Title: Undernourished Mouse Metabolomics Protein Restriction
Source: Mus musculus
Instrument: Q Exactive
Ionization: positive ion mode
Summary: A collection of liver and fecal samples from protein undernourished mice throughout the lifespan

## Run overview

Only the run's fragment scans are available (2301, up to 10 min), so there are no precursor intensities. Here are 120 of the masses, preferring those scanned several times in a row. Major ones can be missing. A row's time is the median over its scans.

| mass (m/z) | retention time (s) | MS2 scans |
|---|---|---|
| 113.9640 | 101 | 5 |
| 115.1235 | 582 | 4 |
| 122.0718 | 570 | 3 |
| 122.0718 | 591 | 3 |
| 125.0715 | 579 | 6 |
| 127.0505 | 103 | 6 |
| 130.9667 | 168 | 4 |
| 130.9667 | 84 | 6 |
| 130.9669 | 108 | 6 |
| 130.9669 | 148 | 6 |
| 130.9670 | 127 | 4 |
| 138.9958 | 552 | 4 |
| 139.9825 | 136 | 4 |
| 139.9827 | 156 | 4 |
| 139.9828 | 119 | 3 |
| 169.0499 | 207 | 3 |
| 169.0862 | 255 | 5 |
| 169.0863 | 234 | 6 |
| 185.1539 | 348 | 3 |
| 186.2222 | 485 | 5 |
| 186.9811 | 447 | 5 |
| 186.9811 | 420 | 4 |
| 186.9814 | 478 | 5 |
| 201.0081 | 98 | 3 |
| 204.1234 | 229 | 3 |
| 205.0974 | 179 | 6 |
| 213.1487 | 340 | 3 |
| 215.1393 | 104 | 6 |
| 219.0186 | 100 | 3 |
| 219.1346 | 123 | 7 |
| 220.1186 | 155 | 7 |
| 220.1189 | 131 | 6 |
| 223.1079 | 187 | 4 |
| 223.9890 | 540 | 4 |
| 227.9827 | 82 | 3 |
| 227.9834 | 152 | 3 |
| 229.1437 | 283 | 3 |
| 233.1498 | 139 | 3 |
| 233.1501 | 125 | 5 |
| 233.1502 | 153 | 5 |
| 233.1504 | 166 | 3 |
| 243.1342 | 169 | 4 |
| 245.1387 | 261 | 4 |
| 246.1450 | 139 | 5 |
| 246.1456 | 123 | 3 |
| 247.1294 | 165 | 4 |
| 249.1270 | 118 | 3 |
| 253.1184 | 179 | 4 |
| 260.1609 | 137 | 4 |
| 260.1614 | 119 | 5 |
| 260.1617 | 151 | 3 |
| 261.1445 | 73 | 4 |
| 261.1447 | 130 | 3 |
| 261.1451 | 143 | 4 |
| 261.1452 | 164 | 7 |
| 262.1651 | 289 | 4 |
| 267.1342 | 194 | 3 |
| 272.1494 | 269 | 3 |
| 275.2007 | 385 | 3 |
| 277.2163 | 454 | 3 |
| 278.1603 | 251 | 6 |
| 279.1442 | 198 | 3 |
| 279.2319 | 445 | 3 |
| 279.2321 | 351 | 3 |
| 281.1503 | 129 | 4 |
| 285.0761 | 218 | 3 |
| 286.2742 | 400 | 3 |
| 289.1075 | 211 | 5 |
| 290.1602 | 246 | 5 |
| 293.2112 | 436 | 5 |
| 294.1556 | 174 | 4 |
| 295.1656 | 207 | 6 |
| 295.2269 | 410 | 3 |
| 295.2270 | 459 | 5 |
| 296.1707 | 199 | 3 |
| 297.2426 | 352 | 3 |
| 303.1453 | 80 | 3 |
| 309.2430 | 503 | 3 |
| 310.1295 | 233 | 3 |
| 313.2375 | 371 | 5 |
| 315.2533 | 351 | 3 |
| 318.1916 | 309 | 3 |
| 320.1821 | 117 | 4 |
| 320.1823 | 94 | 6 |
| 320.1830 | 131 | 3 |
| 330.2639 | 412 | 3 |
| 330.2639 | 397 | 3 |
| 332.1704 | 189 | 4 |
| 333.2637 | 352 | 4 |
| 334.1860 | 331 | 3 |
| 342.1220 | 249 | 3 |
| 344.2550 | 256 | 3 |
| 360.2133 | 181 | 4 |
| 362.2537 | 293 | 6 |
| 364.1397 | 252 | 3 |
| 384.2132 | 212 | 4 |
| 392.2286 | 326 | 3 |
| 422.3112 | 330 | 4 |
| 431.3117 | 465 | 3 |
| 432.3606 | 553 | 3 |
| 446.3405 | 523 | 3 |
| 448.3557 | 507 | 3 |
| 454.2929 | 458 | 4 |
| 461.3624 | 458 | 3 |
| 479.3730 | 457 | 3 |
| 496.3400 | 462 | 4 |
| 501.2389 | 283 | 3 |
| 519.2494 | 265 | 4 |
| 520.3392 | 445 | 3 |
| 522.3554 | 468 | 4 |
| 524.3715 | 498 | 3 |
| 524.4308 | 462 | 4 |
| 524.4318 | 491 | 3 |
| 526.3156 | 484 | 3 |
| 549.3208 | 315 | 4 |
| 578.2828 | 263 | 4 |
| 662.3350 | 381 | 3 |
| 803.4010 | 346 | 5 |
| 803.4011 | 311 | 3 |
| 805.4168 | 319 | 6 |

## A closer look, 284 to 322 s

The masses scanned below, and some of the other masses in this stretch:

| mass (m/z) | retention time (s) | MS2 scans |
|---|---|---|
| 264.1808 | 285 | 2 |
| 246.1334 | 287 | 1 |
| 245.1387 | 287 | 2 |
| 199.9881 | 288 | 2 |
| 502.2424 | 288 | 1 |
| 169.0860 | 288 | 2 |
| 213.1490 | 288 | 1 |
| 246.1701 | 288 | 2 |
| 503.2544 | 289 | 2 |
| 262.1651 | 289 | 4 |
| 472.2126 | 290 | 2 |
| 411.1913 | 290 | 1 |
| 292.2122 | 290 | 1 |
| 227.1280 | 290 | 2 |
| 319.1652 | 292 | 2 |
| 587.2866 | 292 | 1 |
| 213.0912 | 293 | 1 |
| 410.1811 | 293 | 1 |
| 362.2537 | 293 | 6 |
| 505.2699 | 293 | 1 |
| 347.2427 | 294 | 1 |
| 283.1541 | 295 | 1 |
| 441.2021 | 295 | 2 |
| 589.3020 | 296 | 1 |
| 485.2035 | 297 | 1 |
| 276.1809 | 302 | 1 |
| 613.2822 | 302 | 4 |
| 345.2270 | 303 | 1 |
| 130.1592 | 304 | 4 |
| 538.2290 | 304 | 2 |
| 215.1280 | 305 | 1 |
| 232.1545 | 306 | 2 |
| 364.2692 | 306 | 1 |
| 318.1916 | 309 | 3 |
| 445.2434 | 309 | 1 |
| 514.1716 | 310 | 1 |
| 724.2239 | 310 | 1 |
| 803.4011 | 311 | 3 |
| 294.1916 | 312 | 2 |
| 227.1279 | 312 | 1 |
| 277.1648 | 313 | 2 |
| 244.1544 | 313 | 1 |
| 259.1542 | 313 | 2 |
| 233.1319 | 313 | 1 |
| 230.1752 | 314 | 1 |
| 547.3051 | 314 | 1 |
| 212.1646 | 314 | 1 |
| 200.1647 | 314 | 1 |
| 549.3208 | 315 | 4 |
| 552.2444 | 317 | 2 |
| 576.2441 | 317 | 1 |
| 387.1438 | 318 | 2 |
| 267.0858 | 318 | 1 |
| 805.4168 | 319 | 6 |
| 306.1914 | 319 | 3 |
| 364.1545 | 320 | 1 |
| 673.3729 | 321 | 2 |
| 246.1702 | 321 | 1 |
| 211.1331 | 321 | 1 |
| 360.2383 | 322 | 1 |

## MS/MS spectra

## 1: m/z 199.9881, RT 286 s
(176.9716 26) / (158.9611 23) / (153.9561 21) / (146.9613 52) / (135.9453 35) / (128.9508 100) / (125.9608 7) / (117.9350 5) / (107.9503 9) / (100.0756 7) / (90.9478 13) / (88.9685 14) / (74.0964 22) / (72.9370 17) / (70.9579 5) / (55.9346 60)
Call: Likely inorganic or metal-containing ion.

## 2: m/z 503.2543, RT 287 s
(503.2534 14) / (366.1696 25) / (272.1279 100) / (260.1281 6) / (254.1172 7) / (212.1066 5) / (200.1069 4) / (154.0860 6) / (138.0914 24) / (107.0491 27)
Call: Ion formula probably C30H35N2O5+.
Peak formulas, by exact mass: m/z 107.0491 C7H7O+; m/z 138.0914 C8H12NO+; m/z 154.0860 C8H12NO2+; m/z 200.1069 C13H14NO+; m/z 212.1066 C14H14NO+; m/z 254.1172 C16H16NO2+; m/z 260.1281 C15H18NO3+; m/z 272.1279 C16H18NO3+; m/z 366.1696 C22H24NO4+; m/z 503.2534 C30H35N2O5+ precursor

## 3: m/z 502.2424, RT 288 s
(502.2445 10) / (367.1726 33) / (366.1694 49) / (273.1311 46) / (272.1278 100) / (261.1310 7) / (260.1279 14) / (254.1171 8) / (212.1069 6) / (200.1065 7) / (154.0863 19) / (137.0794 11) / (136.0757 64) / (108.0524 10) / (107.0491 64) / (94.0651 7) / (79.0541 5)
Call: Ion formula probably C30H33N2O5+. The selected precursor is its M+1 isotope peak.

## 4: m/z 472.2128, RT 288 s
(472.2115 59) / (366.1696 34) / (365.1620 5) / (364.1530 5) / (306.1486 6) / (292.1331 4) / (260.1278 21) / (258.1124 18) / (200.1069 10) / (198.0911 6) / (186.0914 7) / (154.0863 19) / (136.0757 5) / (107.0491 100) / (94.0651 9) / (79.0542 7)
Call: Candidate ion formulas, none certain: C29H30NO5+, score 0.74. If right, neutral C29H29NO5, [M+H]+. Assuming C29H30NO5+: fragments: 366.1696 C22H24NO4+, 364.1530 C22H22NO4+, 306.1486 C20H20NO2+, 292.1331 C19H18NO2+, 260.1278 C15H18NO3+, 258.1124 C15H16NO3+, 200.1069 C13H14NO+, 198.0911 C13H12NO+, 186.0914 C12H12NO+, 154.0863 C8H12NO2+, 136.0757 C8H10NO+, 107.0491 C7H7O+, 94.0651 C6H8N+, 79.0542 C6H7+. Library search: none.

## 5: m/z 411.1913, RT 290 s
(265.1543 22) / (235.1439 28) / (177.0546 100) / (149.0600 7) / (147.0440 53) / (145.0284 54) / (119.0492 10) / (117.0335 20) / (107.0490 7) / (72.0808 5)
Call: Likely COc1cc(C=CC(=O)NCCCCNC(=O)C=Cc2ccc(O)cc2)ccc1O (C23H26N2O5, [M+H]+). Likely class: Cinnamic acids and derivatives.
Peak formulas, by exact mass: m/z 72.0808 C4H10N+; m/z 107.0490 C7H7O+; m/z 117.0335 C8H5O+; m/z 119.0492 C8H7O+ from *C=Cc1ccc(O)cc1; m/z 145.0284 C9H5O2+; m/z 147.0440 C9H7O2+ coumaroyl acylium; m/z 149.0600 C9H9O2+; m/z 177.0546 C10H9O3+ feruloyl acylium; m/z 235.1439 C13H19N2O2+ from *NCCCCNC(=O)C=Cc1ccc(O)cc1; m/z 265.1543 C14H21N2O3+
Candidates for C23H26N2O5 [M+H]+, with the chance of each: COc1cc(C=CC(=O)NCCCCNC(=O)C=Cc2ccc(O)cc2)ccc1O (0.73); Coumaroyl feruloylputrescine, COc1cc(C=CC(=O)N(CCCCN)C(=O)C=Cc2ccc(O)cc2)ccc1O (0.04); none of these (0.23)

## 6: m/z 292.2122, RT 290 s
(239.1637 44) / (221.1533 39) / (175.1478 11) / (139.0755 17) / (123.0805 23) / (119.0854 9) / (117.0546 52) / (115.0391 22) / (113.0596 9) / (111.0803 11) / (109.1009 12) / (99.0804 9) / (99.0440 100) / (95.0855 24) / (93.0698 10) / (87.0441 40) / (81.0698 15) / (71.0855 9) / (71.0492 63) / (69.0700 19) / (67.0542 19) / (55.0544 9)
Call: Tentatively the lipid FA 14:1;O3 (C14H26O5, [M+NH4]+).
Peak formulas, by exact mass: m/z 55.0544 C4H7+; m/z 67.0542 C5H7+; m/z 69.0700 C5H9+; m/z 71.0492 C4H7O+; m/z 71.0855 C5H11+; m/z 81.0698 C6H9+; m/z 87.0441 C4H7O2+; m/z 93.0698 C7H9+; m/z 95.0855 C7H11+; m/z 99.0440 C5H7O2+; m/z 99.0804 C6H11O+; m/z 109.1009 C8H13+; m/z 111.0803 C7H11O+; m/z 113.0596 C6H9O2+; m/z 115.0391 C5H7O3+; m/z 117.0546 C5H9O3+; m/z 119.0854 C9H11+; m/z 123.0805 C8H11O+; m/z 139.0755 C8H11O2+; m/z 175.1478 C13H19+; m/z 221.1533 C14H21O2+; m/z 239.1637 C14H23O3+

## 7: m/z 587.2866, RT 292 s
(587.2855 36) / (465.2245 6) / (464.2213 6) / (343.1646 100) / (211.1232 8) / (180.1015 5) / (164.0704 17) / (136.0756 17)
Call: [M+H]+ of C33H38N4O6; best candidate, uncertain: Phycourobilin, C=CC1=C(C)C(CC2=NC(=Cc3[nH]c(CC4NC(=O)C(C)=C4C=C)c(C)c3CCC(=O)O)C(CCC(=O)O)=C2C)NC1=O.
Peak formulas, by exact mass: m/z 136.0756 C8H10NO+; m/z 164.0704 C9H10NO2+; m/z 180.1015 C10H14NO2+; m/z 211.1232 C14H15N2+; m/z 343.1646 C19H23N2O4+; m/z 464.2213 C31H30NO3+; m/z 587.2855 C33H39N4O6+ precursor
Candidates for C33H38N4O6 [M+H]+, with the chance of each: Phycourobilin, C=CC1=C(C)C(CC2=NC(=Cc3[nH]c(CC4NC(=O)C(C)=C4C=C)c(C)c3CCC(=O)O)C(CCC(=O)O)=C2C)NC1=O (0.61); none of these (0.39)

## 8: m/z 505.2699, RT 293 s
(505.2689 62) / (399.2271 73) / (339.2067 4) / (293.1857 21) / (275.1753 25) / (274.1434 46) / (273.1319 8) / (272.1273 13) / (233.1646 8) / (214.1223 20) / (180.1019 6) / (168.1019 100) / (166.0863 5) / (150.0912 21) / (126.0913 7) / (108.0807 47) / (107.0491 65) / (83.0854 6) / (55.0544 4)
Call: Ion formula probably C30H37N2O5+.
Peak formulas, by exact mass: m/z 55.0544 C4H7+; m/z 83.0854 C6H11+; m/z 107.0491 C7H7O+; m/z 108.0807 C7H10N+; m/z 126.0913 C7H12NO+; m/z 150.0912 C9H12NO+; m/z 166.0863 C9H12NO2+; m/z 168.1019 C9H14NO2+; m/z 180.1019 C10H14NO2+; m/z 214.1223 C14H16NO+; m/z 233.1646 C14H21N2O+; m/z 272.1273 C16H18NO3+; m/z 274.1434 C16H20NO3+; m/z 275.1753 C16H23N2O2+; m/z 293.1857 C16H25N2O3+; m/z 339.2067 C21H27N2O2+; m/z 399.2271 C23H31N2O4+; m/z 505.2689 C30H37N2O5+ precursor

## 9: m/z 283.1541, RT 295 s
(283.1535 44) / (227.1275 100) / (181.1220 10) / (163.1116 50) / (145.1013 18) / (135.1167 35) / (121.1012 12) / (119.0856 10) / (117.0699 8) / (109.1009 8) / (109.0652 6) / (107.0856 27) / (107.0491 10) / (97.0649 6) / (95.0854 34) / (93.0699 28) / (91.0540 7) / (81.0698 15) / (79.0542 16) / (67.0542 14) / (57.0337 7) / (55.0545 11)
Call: Ion C15H23O5+, likely [M+H]+ of C15H22O5; structure open.
Peak formulas, by exact mass: m/z 55.0545 C4H7+; m/z 57.0337 C3H5O+; m/z 67.0542 C5H7+; m/z 79.0542 C6H7+; m/z 81.0698 C6H9+; m/z 91.0540 C7H7+; m/z 93.0699 C7H9+; m/z 95.0854 C7H11+; m/z 97.0649 C6H9O+; m/z 107.0491 C7H7O+; m/z 107.0856 C8H11+; m/z 109.0652 C7H9O+; m/z 109.1009 C8H13+; m/z 117.0699 C9H9+; m/z 119.0856 C9H11+; m/z 121.1012 C9H13+; m/z 135.1167 C10H15+; m/z 145.1013 C11H13+; m/z 163.1116 C11H15O+; m/z 181.1220 C11H17O2+; m/z 227.1275 C12H19O4+; m/z 283.1535 C15H23O5+ precursor

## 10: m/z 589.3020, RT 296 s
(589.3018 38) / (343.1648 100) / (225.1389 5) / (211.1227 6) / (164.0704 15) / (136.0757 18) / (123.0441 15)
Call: [M+H]+ of C33H40N4O6; best candidate, uncertain: C=CC1=C(C)C(CC2=NC(=Cc3[nH]c(CC4NC(=O)C(C)=C4CC)c(C)c3CCC(=O)O)C(CCC(=O)O)=C2C)NC1=O.
Peak formulas, by exact mass: m/z 123.0441 C7H7O2+; m/z 136.0757 C8H10NO+; m/z 164.0704 C9H10NO2+; m/z 211.1227 C14H15N2+; m/z 225.1389 C15H17N2+; m/z 343.1648 C19H23N2O4+; m/z 589.3018 C33H41N4O6+ precursor
Candidates for C33H40N4O6 [M+H]+, with the chance of each: C=CC1=C(C)C(CC2=NC(=Cc3[nH]c(CC4NC(=O)C(C)=C4CC)c(C)c3CCC(=O)O)C(CCC(=O)O)=C2C)NC1=O (0.63); none of these (0.37)

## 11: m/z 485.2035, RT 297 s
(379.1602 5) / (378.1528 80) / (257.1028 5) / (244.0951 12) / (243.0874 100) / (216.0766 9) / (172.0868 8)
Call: Fragments with one fitting formula: 172.0868 C10H10N3+. Candidate ion formulas, none certain: C24H29N4O7+, score 0.23. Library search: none.

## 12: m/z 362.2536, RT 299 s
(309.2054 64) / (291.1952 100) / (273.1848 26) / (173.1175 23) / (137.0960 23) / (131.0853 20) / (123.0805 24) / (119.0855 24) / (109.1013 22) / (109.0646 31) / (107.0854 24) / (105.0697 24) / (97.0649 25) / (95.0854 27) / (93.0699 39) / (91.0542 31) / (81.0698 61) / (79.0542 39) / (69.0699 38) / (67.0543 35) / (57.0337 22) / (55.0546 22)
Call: Ion C18H36NO6+, likely [M+NH4]+ of C18H32O6; structure open.
Peak formulas, by exact mass: m/z 55.0546 C4H7+; m/z 57.0337 C3H5O+; m/z 67.0543 C5H7+; m/z 69.0699 C5H9+; m/z 79.0542 C6H7+; m/z 81.0698 C6H9+; m/z 91.0542 C7H7+; m/z 93.0699 C7H9+; m/z 95.0854 C7H11+; m/z 97.0649 C6H9O+; m/z 105.0697 C8H9+; m/z 107.0854 C8H11+; m/z 109.0646 C7H9O+; m/z 109.1013 C8H13+; m/z 119.0855 C9H11+; m/z 123.0805 C8H11O+; m/z 131.0853 C10H11+; m/z 137.0960 C9H13O+; m/z 173.1175 C9H17O3+; m/z 273.1848 C18H25O2+; m/z 291.1952 C18H27O3+; m/z 309.2054 C18H29O4+
Candidates for C18H32O6 [M+NH4]+, with the chance of each: delta14-10-PhytoF, CCC(O)C=CC1OC(C(O)CCCCCCCC(=O)O)CC1O (0.12); delta14-9-PhytoF, CCC(O)C=CC(O)C1CC(O)C(CCCCCCCC(=O)O)O1 (0.06); FA 18:2+4O, CCC(O)C1CC(O)C(C=CC(O)CCCCCCCC(=O)O)O1 (0.06); delta10-13-PhytoF, CCC1OC(C(O)C=CC(O)CCCCCCCC(=O)O)CC1O (0.05); none of these (0.71)

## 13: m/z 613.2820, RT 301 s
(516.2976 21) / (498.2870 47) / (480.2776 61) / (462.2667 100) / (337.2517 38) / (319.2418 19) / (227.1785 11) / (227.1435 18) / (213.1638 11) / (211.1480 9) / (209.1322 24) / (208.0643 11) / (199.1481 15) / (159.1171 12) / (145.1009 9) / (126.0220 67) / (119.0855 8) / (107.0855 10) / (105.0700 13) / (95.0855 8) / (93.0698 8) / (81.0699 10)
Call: Ion formula C26H49N2O10S2+; adduct and structure open.
Peak formulas, by exact mass: m/z 81.0699 C6H9+; m/z 93.0698 C7H9+; m/z 95.0855 C7H11+; m/z 105.0700 C8H9+; m/z 107.0855 C8H11+; m/z 119.0855 C9H11+; m/z 126.0220 C2H8NO3S+; m/z 145.1009 C11H13+; m/z 159.1171 C12H15+; m/z 199.1481 C15H19+; m/z 208.0643 C7H14NO4S+; m/z 211.1480 C16H19+; m/z 213.1638 C16H21+; m/z 227.1435 C16H19O+; m/z 227.1785 C17H23+; m/z 516.2976 C26H46NO7S+

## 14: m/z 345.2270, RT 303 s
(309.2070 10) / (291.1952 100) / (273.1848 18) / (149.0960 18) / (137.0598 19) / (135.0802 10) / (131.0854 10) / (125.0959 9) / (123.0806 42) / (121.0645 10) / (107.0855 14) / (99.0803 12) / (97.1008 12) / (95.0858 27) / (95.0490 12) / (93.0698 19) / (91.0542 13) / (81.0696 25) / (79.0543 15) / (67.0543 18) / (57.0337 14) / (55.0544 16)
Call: Ion C18H33O6+, likely [M+H]+ of C18H32O6; structure open.
Peak formulas, by exact mass: m/z 55.0544 C4H7+; m/z 57.0337 C3H5O+; m/z 67.0543 C5H7+; m/z 79.0543 C6H7+; m/z 81.0696 C6H9+; m/z 91.0542 C7H7+; m/z 93.0698 C7H9+; m/z 95.0490 C6H7O+; m/z 95.0858 C7H11+; m/z 97.1008 C7H13+; m/z 99.0803 C6H11O+; m/z 107.0855 C8H11+; m/z 121.0645 C8H9O+; m/z 123.0806 C8H11O+; m/z 125.0959 C8H13O+; m/z 131.0854 C10H11+; m/z 135.0802 C9H11O+; m/z 137.0598 C8H9O2+; m/z 149.0960 C10H13O+; m/z 273.1848 C18H25O2+; m/z 291.1952 C18H27O3+; m/z 309.2070 C18H29O4+
Candidates for C18H32O6 [M+H]+, with the chance of each: delta14-10-PhytoF, CCC(O)C=CC1OC(C(O)CCCCCCCC(=O)O)CC1O (0.07); FA 18:2+4O, CCC(O)C1CC(O)C(C=CC(O)CCCCCCCC(=O)O)O1 (0.06); delta10-13-PhytoF, CCC1OC(C(O)C=CC(O)CCCCCCCC(=O)O)CC1O (0.04); delta14-9-PhytoF, CCC(O)C=CC(O)C1CC(O)C(CCCCCCCC(=O)O)O1 (0.04); none of these (0.79)

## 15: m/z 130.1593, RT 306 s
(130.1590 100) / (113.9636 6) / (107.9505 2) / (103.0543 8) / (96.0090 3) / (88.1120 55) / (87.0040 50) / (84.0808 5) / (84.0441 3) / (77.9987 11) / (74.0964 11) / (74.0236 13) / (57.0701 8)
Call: Ion formula C8H20N+; adduct and structure open.

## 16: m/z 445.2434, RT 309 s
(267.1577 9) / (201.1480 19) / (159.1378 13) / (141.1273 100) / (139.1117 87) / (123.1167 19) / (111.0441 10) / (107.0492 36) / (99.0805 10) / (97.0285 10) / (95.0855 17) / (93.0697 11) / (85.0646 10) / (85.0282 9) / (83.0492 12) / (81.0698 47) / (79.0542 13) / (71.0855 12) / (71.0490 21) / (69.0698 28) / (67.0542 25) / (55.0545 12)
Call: Ion C22H37O9+, likely [M+H]+ of C22H36O9; structure open.
Peak formulas, by exact mass: m/z 55.0545 C4H7+; m/z 67.0542 C5H7+; m/z 69.0698 C5H9+; m/z 71.0490 C4H7O+; m/z 71.0855 C5H11+; m/z 79.0542 C6H7+; m/z 81.0698 C6H9+; m/z 83.0492 C5H7O+; m/z 85.0282 C4H5O2+; m/z 85.0646 C5H9O+; m/z 93.0697 C7H9+; m/z 95.0855 C7H11+; m/z 97.0285 C5H5O2+; m/z 99.0805 C6H11O+; m/z 107.0492 C7H7O+; m/z 111.0441 C6H7O2+; m/z 123.1167 C9H15+; m/z 139.1117 C9H15O+; m/z 141.1273 C9H17O+; m/z 159.1378 C9H19O2+; m/z 201.1480 C11H21O3+

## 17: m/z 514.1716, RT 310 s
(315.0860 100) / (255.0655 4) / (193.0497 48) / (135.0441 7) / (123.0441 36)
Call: Candidate ion formulas, none certain: C26H28NO10+, score 0.87. Assuming C26H28NO10+: assigned product ions: 315.0860 C17H15O6+, 255.0655 C15H11O4+, 193.0497 C10H9O4+, 135.0441 C8H7O2+, 123.0441 C7H7O2+. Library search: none.

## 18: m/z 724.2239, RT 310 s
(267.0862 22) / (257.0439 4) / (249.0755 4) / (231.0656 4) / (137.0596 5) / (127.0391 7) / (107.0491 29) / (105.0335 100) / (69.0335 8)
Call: Candidate ion formulas, none certain: C36H38NO15+, score 0.56. Assuming C36H38NO15+: fragments: 267.0862 C13H15O6+, 257.0439 C14H9O5+, 249.0755 C13H13O5+, 231.0656 C13H11O4+, 137.0596 C8H9O2+, 127.0391 C6H7O3+, 107.0491 C7H7O+, 105.0335 C7H5O+, 69.0335 C4H5O+. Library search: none.

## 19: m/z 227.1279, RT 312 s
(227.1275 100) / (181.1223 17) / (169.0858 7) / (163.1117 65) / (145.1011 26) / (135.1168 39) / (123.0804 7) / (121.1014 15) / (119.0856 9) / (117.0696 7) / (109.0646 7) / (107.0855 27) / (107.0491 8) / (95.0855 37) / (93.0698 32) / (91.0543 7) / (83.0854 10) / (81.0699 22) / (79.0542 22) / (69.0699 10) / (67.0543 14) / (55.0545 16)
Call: Level 3: related to the [M+H]+ ion of Dihydroactinidiolide, CC1(C)CCCC2(C)OC(=O)C=C12, with +CH2O2 (+46.0055 Da). Formula C12H18O4, [M+H]+. The link is tentative.
Peak formulas, by exact mass: m/z 55.0545 C4H7+; m/z 67.0543 C5H7+; m/z 69.0699 C5H9+; m/z 79.0542 C6H7+; m/z 81.0699 C6H9+; m/z 91.0543 C7H7+; m/z 93.0698 C7H9+; m/z 95.0855 C7H11+; m/z 107.0491 C7H7O+; m/z 107.0855 C8H11+; m/z 109.0646 C7H9O+; m/z 117.0696 C9H9+; m/z 119.0856 C9H11+; m/z 121.1014 C9H13+; m/z 123.0804 C8H11O+; m/z 135.1168 C10H15+; m/z 145.1011 C11H13+; m/z 163.1117 C11H15O+; m/z 169.0858 C9H13O3+; m/z 181.1223 C11H17O2+; m/z 227.1275 C12H19O4+ precursor

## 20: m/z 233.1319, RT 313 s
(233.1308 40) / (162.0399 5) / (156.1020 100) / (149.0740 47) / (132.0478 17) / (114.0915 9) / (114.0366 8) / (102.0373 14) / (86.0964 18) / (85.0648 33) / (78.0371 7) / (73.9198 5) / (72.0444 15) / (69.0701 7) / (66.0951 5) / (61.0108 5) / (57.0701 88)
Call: Ion C10H21N2O2S+, likely [M+H]+ of C10H20N2O2S; structure open. Likely class: Carboxylic acids and derivatives.
Peak formulas, by exact mass: m/z 57.0701 C4H9+; m/z 61.0108 C2H5S+; m/z 69.0701 C5H9+; m/z 72.0444 C3H6NO+; m/z 78.0371 C2H8NS+; m/z 85.0648 C5H9O+; m/z 86.0964 C5H12N+; m/z 102.0373 C4H8NS+; m/z 114.0366 C5H8NS+; m/z 114.0915 C6H12NO+; m/z 132.0478 C5H10NOS+; m/z 149.0740 C5H13N2OS+; m/z 156.1020 C8H14NO2+; m/z 233.1308 C10H21N2O2S+ precursor
Candidates for C10H20N2O2S [M+H]+, with the chance of each: CCC(C)C(=O)NCCC(=O)NCCS (in silico) (0.15); none of these (0.85)

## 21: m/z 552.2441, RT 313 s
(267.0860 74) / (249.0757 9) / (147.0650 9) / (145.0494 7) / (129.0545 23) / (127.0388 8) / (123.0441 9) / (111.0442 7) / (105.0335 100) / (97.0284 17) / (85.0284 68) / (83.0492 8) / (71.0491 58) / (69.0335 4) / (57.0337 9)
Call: Ion C27H38NO11+, likely [M+NH4]+ of C27H34O11; structure open.
Peak formulas, by exact mass: m/z 57.0337 C3H5O+; m/z 69.0335 C4H5O+; m/z 71.0491 C4H7O+; m/z 83.0492 C5H7O+; m/z 85.0284 C4H5O2+; m/z 97.0284 C5H5O2+; m/z 105.0335 C7H5O+; m/z 111.0442 C6H7O2+; m/z 123.0441 C7H7O2+; m/z 127.0388 C6H7O3+; m/z 129.0545 C6H9O3+; m/z 145.0494 C6H9O4+; m/z 147.0650 C6H11O4+; m/z 249.0757 C13H13O5+; m/z 267.0860 C13H15O6+

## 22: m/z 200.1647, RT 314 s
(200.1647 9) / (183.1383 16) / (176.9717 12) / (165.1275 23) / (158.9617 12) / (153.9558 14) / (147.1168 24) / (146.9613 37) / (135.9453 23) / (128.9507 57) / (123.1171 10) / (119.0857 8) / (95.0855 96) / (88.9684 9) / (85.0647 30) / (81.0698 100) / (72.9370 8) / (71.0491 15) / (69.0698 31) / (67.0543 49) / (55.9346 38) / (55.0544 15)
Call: Ion formula C11H22NO2+; adduct and structure open.
Peak formulas, by exact mass: m/z 55.0544 C4H7+; m/z 67.0543 C5H7+; m/z 69.0698 C5H9+; m/z 71.0491 C4H7O+; m/z 81.0698 C6H9+; m/z 85.0647 C5H9O+; m/z 95.0855 C7H11+; m/z 119.0857 C9H11+; m/z 123.1171 C9H15+; m/z 147.1168 C11H15+; m/z 165.1275 C11H17O+; m/z 183.1383 C11H19O2+; m/z 200.1647 C11H22NO2+ precursor

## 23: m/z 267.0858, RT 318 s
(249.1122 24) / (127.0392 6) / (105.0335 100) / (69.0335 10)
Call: Ion formula C13H15O6+; adduct and structure open. May be an in-source fragment.
Peak formulas, by exact mass: m/z 69.0335 C4H5O+; m/z 105.0335 C7H5O+; m/z 127.0392 C6H7O3+

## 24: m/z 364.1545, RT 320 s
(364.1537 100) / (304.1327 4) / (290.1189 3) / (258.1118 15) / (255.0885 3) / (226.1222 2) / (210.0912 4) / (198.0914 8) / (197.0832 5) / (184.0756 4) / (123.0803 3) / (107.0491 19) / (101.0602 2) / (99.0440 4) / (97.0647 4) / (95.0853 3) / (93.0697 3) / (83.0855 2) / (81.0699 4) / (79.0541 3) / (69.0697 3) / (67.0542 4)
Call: Precursor ion composition C22H22NO4+; no structure assigned.
Peak formulas, by exact mass: m/z 67.0542 C5H7+; m/z 69.0697 C5H9+; m/z 79.0541 C6H7+; m/z 81.0699 C6H9+; m/z 83.0855 C6H11+; m/z 93.0697 C7H9+; m/z 95.0853 C7H11+; m/z 97.0647 C6H9O+; m/z 99.0440 C5H7O2+; m/z 101.0602 C5H9O2+; m/z 107.0491 C7H7O+; m/z 123.0803 C8H11O+; m/z 184.0756 C12H10NO+; m/z 197.0832 C13H11NO+•; m/z 198.0914 C13H12NO+; m/z 210.0912 C14H12NO+; m/z 226.1222 C15H16NO+; m/z 255.0885 C15H13NO3+•; m/z 258.1118 C15H16NO3+; m/z 304.1327 C20H18NO2+; m/z 364.1537 C22H22NO4+ precursor

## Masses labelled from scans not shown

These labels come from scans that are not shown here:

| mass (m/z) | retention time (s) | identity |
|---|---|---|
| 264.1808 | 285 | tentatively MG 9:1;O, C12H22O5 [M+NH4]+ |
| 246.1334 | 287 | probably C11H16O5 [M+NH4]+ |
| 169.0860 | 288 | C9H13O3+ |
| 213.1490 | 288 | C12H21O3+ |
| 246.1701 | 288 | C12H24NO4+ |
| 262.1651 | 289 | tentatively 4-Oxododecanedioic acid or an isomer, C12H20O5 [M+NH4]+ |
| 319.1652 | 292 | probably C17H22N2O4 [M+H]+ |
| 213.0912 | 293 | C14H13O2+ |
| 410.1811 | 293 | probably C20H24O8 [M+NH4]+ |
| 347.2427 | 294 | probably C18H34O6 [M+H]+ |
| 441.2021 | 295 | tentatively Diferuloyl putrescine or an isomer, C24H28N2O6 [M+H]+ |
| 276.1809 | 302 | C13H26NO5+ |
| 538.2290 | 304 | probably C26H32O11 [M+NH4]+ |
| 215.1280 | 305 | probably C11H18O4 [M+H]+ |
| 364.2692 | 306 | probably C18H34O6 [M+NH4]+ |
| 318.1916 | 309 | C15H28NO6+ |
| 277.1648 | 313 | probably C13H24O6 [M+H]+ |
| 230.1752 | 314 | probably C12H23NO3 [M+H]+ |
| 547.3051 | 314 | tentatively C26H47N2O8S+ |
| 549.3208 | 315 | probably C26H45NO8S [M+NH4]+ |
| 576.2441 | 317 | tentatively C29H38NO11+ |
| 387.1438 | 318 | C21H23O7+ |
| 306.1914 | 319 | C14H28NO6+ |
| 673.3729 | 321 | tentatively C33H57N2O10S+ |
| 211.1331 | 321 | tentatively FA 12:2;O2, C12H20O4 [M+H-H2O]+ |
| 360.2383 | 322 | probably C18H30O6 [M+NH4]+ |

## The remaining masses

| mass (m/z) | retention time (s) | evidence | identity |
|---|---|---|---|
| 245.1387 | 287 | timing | probably [M+H]+ of the molecule that gives 262.1651 (tentatively 4-Oxododecanedioic acid or an isomer) |
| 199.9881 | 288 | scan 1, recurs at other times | probably an inorganic or metal-containing ion (perhaps background, or a peak's tail) |
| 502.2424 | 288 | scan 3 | perhaps an isotope peak of C30H33N2O5+ |
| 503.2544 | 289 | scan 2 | tentatively C30H35N2O5+ |
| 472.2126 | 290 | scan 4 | unlabelled |
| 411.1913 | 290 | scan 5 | likely COc1cc(C=CC(=O)NCCCCNC(=O)C=Cc2ccc(O)cc2)ccc1O, C23H26N2O5 [M+H]+ |
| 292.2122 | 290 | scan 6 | tentatively FA 14:1;O3, C14H26O5 [M+NH4]+ |
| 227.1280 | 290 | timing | probably [M+H-H2O]+ of the molecule that gives 262.1651 (tentatively 4-Oxododecanedioic acid or an isomer) |
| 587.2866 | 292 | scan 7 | tentatively Phycourobilin, C33H38N4O6 [M+H]+ |
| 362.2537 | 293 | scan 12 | probably C18H32O6 [M+NH4]+ |
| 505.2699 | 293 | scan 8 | tentatively C30H37N2O5+ |
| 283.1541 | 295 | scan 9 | probably C15H22O5 [M+H]+ |
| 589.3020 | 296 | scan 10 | tentatively C=CC1=C(C)C(CC2=NC(=Cc3[nH]c(CC4NC(=O)C(C)=C4CC)c(C)c3CCC(=O)O)C(CCC(=O)O)=C2C)NC1=O, C33H40N4O6 [M+H]+ |
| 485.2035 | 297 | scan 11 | unlabelled |
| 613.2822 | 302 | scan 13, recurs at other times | C26H49N2O10S2+ (perhaps background, or a peak's tail) |
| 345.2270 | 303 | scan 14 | probably C18H32O6 [M+H]+ |
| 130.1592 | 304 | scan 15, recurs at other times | probably C8H20N+ (perhaps background, or a peak's tail) |
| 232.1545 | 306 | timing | probably [M+NH4]+ of the molecule that gives 215.1280 (C11H18O4) |
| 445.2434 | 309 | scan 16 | probably C22H36O9 [M+H]+ |
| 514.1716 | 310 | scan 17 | unlabelled |
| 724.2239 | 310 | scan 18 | unlabelled |
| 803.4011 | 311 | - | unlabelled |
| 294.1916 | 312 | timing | probably [M+NH4]+ of the molecule that gives 277.1648 (C13H24O6) |
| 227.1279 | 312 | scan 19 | probably C12H18O4 [M+H]+ |
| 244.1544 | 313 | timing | probably [M+NH4]+ of the molecule that gives 227.1279 (C12H18O4) |
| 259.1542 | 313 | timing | probably [M+H-H2O]+ of the molecule that gives 277.1648 (C13H24O6) |
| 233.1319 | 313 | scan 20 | probably C10H20N2O2S [M+H]+ |
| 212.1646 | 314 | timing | probably [M+H-H2O]+ of the molecule that gives 230.1752 (C12H23NO3) |
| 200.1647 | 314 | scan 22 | C11H22NO2+ |
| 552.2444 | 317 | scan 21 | probably C27H34O11 [M+NH4]+ |
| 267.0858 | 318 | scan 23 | C13H15O6+ |
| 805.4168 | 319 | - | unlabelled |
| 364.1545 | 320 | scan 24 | C22H22NO4+ |
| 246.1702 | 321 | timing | probably [M+NH4]+ of the molecule that gives 211.1331 (tentatively FA 12:2;O2) |

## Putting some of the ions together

- At 289 s, 3 masses probably come from one molecule, tentatively 4-Oxododecanedioic acid or an isomer (C12H20O5): 262.1651 [M+NH4]+, 245.1387 [M+H]+ and 227.1280 [M+H-H2O]+.
- At 305 s, 2 masses probably come from one molecule, C11H18O4: 215.1280 [M+H]+ and 232.1545 [M+NH4]+.
- At 312 s, 2 masses probably come from one molecule, C12H18O4: 227.1279 [M+H]+ and 244.1544 [M+NH4]+.
- At 313 s, 3 masses probably come from one molecule, C13H24O6: 277.1648 [M+H]+, 294.1916 [M+NH4]+ and 259.1542 [M+H-H2O]+.
- At 314 s, 2 masses probably come from one molecule, C12H23NO3: 230.1752 [M+H]+ and 212.1646 [M+H-H2O]+.
- At 321 s, 2 masses probably come from one molecule, tentatively FA 12:2;O2 (C12H20O4): 211.1331 [M+H-H2O]+ and 246.1702 [M+NH4]+.